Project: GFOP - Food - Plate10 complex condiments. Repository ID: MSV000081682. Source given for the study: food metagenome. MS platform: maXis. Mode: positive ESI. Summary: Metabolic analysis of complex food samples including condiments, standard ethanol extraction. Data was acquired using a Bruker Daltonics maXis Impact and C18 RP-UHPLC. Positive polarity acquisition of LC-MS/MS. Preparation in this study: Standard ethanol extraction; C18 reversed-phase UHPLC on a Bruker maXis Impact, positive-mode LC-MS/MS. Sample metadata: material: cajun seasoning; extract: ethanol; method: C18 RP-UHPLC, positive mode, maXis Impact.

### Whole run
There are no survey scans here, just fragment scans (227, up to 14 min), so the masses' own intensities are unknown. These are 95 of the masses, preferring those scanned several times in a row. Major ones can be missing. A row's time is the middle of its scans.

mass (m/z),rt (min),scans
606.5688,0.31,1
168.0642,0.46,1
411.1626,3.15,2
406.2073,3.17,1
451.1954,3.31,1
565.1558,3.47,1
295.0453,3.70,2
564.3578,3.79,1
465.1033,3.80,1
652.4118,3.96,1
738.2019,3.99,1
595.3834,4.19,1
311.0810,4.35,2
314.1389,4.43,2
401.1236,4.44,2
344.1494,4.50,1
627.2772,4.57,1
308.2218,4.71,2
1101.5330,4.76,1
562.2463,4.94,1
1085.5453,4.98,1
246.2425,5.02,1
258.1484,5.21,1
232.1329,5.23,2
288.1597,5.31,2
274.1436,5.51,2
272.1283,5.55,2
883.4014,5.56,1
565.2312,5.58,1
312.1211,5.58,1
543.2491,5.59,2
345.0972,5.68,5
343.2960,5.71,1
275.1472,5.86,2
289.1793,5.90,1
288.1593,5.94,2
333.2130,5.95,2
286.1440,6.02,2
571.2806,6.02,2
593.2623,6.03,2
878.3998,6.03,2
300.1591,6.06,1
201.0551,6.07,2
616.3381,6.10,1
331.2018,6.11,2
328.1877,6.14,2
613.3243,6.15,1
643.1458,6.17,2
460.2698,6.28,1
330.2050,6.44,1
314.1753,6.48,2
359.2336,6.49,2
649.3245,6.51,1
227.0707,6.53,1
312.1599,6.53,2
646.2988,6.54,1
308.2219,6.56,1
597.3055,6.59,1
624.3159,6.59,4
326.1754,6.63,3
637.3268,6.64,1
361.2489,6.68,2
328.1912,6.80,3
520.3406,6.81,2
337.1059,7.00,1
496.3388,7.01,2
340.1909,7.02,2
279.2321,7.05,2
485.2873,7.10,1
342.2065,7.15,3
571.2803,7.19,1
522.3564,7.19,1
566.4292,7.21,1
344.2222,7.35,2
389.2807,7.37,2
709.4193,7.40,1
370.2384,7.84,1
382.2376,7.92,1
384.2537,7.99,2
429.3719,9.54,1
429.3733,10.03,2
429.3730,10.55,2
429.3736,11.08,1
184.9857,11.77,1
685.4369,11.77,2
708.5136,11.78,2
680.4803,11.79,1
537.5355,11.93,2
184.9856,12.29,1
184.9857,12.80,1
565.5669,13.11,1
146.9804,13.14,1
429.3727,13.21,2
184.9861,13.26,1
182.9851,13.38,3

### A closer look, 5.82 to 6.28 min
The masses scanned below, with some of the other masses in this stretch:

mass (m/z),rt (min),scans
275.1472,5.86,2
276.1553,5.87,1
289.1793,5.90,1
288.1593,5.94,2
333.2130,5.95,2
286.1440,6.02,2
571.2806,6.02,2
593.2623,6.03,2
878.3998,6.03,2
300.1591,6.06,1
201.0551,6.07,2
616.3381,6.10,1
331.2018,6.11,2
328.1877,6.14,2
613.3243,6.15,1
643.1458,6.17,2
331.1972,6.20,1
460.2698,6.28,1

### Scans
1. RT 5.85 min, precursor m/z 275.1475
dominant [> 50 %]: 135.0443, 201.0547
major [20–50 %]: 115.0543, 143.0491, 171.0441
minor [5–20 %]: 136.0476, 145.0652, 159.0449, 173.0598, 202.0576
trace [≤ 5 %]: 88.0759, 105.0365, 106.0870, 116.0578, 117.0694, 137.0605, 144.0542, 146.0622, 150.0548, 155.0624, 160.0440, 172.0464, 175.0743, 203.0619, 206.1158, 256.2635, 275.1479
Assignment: Ion formula probably C16H20NO3+. What was isolated is the M+1 isotope of that ion.

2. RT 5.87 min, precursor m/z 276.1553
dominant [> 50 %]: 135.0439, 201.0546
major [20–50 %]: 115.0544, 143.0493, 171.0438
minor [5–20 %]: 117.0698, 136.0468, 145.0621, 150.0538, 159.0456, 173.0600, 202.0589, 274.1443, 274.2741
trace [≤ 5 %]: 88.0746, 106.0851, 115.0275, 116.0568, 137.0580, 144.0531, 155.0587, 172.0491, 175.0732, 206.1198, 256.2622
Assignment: No confident match or formula.

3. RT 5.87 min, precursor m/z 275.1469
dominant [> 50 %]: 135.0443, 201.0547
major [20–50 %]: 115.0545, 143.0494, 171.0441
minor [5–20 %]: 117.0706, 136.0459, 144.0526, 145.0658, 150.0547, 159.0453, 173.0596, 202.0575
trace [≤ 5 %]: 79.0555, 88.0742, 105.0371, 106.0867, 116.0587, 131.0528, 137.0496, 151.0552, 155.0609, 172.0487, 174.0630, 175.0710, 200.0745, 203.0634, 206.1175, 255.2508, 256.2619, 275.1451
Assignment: Ion formula probably C16H20NO3+. What was isolated is the M+1 isotope of that ion.

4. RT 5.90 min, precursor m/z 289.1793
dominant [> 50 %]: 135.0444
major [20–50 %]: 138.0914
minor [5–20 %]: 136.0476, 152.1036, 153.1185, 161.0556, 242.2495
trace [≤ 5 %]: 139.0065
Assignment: Formula candidates: C18H25O3+ 0.36. By mass alone: 138.0914 C8H12NO+.

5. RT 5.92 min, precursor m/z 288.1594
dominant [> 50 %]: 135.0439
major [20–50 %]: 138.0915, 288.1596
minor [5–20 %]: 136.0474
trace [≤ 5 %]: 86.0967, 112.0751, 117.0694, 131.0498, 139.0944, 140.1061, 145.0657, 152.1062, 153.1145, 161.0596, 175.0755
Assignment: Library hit: Piperanine; C17H21NO3; [M+H]+; O=C(C=CCCc1ccc2c(c1)OCO2)N1CCCCC1. Class: Organoheterocyclic compounds / Benzodioxoles.
Assigned peaks:
117.0694 C9H9+
131.0498 C9H7O+
135.0439 C8H7O2+ methylenedioxybenzyl or methoxybenzoyl
138.0915 C8H12NO+ (piece *C=CC(=O)N1CCCCC1)
140.1061 C8H14NO+ (piece *C=CC(=O)N1CCCCC1)
152.1062 C9H14NO+ (piece *CC=CC(=O)N1CCCCC1)
161.0596 C10H9O2+
175.0755 C11H11O2+ (piece *C=CCCc1ccc2c(c1)OCO2)
288.1596 C17H22NO3+ (precursor)

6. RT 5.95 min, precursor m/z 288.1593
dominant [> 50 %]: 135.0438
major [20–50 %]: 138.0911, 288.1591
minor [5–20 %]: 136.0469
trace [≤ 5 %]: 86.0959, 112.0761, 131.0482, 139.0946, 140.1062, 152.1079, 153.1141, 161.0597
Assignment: [M+H]+ of Piperanine (C17H21NO3); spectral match. O=C(C=CCCc1ccc2c(c1)OCO2)N1CCCCC1. (Organoheterocyclic compounds / Benzodioxoles).
Assigned peaks:
131.0482 C9H7O+
135.0438 C8H7O2+ methylenedioxybenzyl or methoxybenzoyl
138.0911 C8H12NO+ (piece *C=CC(=O)N1CCCCC1)
140.1062 C8H14NO+ (piece *C=CC(=O)N1CCCCC1)
152.1079 C9H14NO+ (piece *CC=CC(=O)N1CCCCC1)
161.0597 C10H9O2+
288.1591 C17H22NO3+ (precursor)

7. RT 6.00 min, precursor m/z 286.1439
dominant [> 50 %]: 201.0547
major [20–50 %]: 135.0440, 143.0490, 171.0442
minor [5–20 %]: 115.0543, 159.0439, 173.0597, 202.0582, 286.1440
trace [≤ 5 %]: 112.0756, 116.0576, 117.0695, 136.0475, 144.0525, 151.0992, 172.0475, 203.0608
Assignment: Neutral formula C17H19NO3 ([M+H]+); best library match Piperine, SMILES C1Oc2ccc(C=CC=CC(=O)N3CCCCC3)cc2O1. Belongs to Alkaloids and derivatives.
Assigned peaks:
112.0756 C6H10NO+ (piece *C(=O)N1CCCCC1)
115.0543 C9H7+
117.0695 C9H9+
135.0440 C8H7O2+
143.0490 C10H7O+
159.0439 C10H7O2+
171.0442 C11H7O2+
173.0597 C11H9O2+ (piece *C=CC=Cc1ccc2c(c1)OCO2)
201.0547 C12H9O3+ (piece *C(=O)C=CC=Cc1ccc2c(c1)OCO2)
286.1440 C17H20NO3+ (precursor)

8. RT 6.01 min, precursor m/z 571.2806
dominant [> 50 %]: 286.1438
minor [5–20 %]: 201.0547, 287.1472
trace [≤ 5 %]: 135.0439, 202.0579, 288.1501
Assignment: Appears at about the same time as scan 7, and together they fit one molecule, C17H19NO3, as [M+H]+ there and [2M+H]+ here. So this ion is probably C34H39N2O6+.
Assigned peaks:
201.0547 C12H9O3+
286.1438 C17H20NO3+

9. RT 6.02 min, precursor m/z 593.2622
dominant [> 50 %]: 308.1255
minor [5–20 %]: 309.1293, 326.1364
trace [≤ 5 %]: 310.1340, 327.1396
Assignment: Comes out with scan 7, and the two masses fit one molecule, C17H19NO3, as [M+H]+ there and [2M+Na]+ here. That would make the ion C34H38N2NaO6+.
Assigned peaks:
308.1255 C17H19NNaO3+
326.1364 C17H21NNaO4+

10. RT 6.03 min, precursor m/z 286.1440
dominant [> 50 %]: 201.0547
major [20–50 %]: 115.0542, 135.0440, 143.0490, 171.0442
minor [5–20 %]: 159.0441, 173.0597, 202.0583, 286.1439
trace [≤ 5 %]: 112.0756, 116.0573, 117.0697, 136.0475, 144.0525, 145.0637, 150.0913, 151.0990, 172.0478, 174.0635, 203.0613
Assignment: Piperine, C17H19NO3, [M+H]+, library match (level 2). SMILES O=C(C=CC=Cc1ccc2c(c1)OCO2)N1CCCCC1 Regioisomers cannot be ruled out by MS2. (Alkaloids and derivatives).
Assigned peaks:
112.0756 C6H10NO+ (piece *C(=O)N1CCCCC1)
115.0542 C9H7+
117.0697 C9H9+
135.0440 C8H7O2+
143.0490 C10H7O+
150.0913 C9H12NO+
159.0441 C10H7O2+
171.0442 C11H7O2+
173.0597 C11H9O2+ (piece *C=CC=Cc1ccc2c(c1)OCO2)
201.0547 C12H9O3+ (piece *C(=O)C=CC=Cc1ccc2c(c1)OCO2)
286.1439 C17H20NO3+ (precursor)

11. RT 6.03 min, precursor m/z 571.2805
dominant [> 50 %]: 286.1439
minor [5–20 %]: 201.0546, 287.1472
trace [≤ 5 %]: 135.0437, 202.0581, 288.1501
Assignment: Appears at about the same time as scan 7, and together they fit one molecule, C17H19NO3, as [M+H]+ there and [2M+H]+ here. So this ion is probably C34H39N2O6+.
Assigned peaks:
201.0546 C12H9O3+
286.1439 C17H20NO3+

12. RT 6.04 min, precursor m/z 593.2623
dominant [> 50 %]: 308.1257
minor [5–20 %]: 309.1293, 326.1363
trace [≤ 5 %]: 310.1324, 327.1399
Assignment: Elutes with scan 7, and together they fit one molecule, C17H19NO3, as [M+H]+ there and [2M+Na]+ here. So this ion is probably C34H38N2NaO6+.
Assigned peaks:
308.1257 C17H19NNaO3+
326.1363 C17H21NNaO4+

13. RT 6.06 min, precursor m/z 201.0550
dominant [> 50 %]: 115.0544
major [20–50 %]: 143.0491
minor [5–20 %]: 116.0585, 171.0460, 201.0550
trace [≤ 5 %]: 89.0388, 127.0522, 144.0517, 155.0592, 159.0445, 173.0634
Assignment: The ion is C12H9O3+. Likely class: Benzodioxoles.
Assigned peaks:
115.0544 C9H7+
143.0491 C10H7O+
201.0550 C12H9O3+ (precursor)

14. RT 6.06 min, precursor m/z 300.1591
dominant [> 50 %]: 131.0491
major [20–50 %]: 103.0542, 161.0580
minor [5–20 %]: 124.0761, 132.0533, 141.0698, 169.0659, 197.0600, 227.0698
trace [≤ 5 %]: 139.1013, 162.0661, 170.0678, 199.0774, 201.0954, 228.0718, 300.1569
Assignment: Likely formula C18H21NO3 ([M+H]+, ion C18H22NO3+). Likely class: Benzodioxoles.
Assigned peaks:
103.0542 C8H7+
124.0761 C7H10NO+
131.0491 C9H7O+
141.0698 C11H9+
197.0600 C13H9O2+
227.0698 C14H11O3+
300.1569 C18H22NO3+ (precursor)

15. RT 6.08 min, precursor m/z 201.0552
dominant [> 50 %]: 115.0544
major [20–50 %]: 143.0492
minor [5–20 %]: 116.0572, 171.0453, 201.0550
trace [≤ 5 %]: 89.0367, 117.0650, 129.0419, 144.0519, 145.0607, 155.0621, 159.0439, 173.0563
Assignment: The ion is C12H9O3+. Likely class: Benzodioxoles.
Assigned peaks:
115.0544 C9H7+
143.0492 C10H7O+
159.0439 C10H7O2+
201.0550 C12H9O3+ (precursor)

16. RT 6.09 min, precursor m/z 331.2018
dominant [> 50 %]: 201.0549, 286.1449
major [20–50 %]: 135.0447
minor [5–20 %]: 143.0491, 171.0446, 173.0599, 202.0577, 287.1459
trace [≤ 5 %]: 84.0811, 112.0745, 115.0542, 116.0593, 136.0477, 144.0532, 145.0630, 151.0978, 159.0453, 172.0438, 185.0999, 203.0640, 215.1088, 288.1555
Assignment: Likely formula C19H26N2O3 ([M+H]+, ion C19H27N2O3+). Likely class: Benzodioxoles.
Assigned peaks:
135.0447 C8H7O2+
143.0491 C10H7O+
171.0446 C11H7O2+
173.0599 C11H9O2+
201.0549 C12H9O3+
286.1449 C17H20NO3+

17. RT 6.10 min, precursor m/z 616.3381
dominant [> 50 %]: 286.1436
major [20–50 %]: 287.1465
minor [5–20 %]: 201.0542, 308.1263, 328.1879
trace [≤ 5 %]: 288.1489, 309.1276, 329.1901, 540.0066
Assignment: Ion formula probably C36H46N3O6+. Another ion of the same compound would help confirm this.
Assigned peaks:
201.0542 C12H9O3+
286.1436 C17H20NO3+
308.1263 C16H20O6+•

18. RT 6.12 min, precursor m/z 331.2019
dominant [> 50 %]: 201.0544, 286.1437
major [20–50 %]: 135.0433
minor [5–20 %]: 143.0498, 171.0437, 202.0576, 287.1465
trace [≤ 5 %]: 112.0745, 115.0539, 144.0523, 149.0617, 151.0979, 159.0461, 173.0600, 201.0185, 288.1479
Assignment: Likely formula C19H26N2O3 ([M+H]+, ion C19H27N2O3+). Likely class: Benzodioxoles.
Assigned peaks:
135.0433 C8H7O2+
143.0498 C10H7O+
171.0437 C11H7O2+
201.0544 C12H9O3+
286.1437 C17H20NO3+

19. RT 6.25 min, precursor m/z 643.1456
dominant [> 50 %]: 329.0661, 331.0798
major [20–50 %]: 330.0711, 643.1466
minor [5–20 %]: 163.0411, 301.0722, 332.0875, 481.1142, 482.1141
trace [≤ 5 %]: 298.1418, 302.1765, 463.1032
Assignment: Formula candidates: C32H29ClN2NaO9+ 0.09.

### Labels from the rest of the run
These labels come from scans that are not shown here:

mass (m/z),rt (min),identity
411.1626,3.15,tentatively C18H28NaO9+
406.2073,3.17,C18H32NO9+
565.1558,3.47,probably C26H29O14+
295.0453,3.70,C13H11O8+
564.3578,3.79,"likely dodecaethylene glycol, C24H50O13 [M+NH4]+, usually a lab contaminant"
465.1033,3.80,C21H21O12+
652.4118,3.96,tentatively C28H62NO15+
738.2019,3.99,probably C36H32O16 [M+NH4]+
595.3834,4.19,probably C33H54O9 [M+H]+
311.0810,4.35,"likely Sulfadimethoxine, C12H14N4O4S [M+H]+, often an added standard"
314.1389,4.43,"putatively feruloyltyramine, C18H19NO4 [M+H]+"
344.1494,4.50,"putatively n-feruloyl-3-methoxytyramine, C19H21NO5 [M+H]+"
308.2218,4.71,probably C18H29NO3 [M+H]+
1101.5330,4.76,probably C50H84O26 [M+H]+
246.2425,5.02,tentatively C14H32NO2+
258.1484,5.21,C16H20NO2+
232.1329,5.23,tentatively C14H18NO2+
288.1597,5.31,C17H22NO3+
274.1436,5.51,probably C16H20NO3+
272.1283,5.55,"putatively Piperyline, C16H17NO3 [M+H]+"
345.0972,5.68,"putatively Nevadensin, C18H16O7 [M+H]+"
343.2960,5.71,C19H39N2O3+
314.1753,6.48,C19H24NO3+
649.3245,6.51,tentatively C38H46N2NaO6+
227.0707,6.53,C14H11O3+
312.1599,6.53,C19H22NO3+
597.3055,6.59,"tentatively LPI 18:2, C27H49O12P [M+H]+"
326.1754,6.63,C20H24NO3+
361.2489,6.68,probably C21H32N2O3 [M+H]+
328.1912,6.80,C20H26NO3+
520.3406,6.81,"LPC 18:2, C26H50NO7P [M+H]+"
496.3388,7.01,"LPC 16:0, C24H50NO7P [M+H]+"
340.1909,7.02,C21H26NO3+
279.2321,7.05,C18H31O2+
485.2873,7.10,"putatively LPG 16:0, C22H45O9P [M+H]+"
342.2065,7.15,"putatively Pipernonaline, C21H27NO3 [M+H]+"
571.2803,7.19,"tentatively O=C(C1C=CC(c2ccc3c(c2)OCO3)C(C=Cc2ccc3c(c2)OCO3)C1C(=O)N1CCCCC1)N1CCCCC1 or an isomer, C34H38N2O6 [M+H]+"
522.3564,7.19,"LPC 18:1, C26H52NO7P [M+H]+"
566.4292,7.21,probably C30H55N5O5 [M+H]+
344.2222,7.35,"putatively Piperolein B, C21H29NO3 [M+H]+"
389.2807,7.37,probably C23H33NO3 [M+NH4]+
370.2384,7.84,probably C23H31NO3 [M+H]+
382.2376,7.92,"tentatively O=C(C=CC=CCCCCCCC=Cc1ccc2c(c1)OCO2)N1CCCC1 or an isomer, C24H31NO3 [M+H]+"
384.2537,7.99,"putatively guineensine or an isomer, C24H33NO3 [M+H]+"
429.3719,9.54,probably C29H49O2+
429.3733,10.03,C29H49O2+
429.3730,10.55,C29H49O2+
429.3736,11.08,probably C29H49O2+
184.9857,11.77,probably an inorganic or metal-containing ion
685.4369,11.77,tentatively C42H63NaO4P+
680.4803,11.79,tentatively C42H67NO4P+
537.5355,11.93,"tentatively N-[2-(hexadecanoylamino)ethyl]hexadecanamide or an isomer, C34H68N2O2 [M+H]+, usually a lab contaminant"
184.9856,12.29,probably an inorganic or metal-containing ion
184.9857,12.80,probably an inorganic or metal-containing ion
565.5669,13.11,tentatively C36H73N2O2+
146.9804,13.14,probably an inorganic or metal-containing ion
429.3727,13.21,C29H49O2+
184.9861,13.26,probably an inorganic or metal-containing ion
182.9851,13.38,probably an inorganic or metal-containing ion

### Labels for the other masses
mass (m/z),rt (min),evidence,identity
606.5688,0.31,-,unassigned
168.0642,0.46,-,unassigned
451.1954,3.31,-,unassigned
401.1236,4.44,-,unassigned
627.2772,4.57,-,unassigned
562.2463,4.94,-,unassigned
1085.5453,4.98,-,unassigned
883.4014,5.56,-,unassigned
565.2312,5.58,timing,probably [2M+Na]+ of the molecule that gives 272.1283 (putatively Piperyline)
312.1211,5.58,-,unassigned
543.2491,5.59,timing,probably [2M+H]+ of the molecule that gives 272.1283 (putatively Piperyline)
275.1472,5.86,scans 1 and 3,perhaps an isotope peak of C16H20NO3+
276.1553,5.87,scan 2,unassigned
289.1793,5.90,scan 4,unassigned
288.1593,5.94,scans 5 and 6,"putatively Piperanine, C17H21NO3 [M+H]+"
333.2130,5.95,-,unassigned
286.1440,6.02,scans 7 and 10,"putatively Piperine, C17H19NO3 [M+H]+"
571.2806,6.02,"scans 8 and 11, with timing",probably [2M+H]+ of the molecule that gives 286.1440 (putatively Piperine)
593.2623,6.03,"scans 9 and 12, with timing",probably [2M+Na]+ of the molecule that gives 286.1440 (putatively Piperine)
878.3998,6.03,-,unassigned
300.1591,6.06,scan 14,probably C18H21NO3 [M+H]+
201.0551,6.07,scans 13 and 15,C12H9O3+
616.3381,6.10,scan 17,tentatively C36H46N3O6+
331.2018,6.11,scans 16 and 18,probably C19H26N2O3 [M+H]+
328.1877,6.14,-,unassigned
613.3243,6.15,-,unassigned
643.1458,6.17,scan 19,unassigned
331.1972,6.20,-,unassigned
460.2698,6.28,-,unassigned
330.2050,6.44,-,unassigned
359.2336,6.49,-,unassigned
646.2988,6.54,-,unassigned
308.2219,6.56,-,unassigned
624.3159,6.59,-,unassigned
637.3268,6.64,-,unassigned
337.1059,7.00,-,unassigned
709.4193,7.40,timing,probably [2M+Na]+ of the molecule that gives 344.2222 (putatively Piperolein B)
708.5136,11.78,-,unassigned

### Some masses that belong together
- At 5.55 min, 3 masses probably come from one molecule, putatively Piperyline (C16H17NO3): 272.1283 [M+H]+, 543.2491 [2M+H]+ and 565.2312 [2M+Na]+.
- At 6.02 min, 3 masses probably come from one molecule, putatively Piperine (C17H19NO3): 286.1440 [M+H]+, 571.2806 [2M+H]+ and 593.2623 [2M+Na]+.
- At 7.35 min, 2 masses probably come from one molecule, putatively Piperolein B (C21H29NO3): 344.2222 [M+H]+ and 709.4193 [2M+Na]+.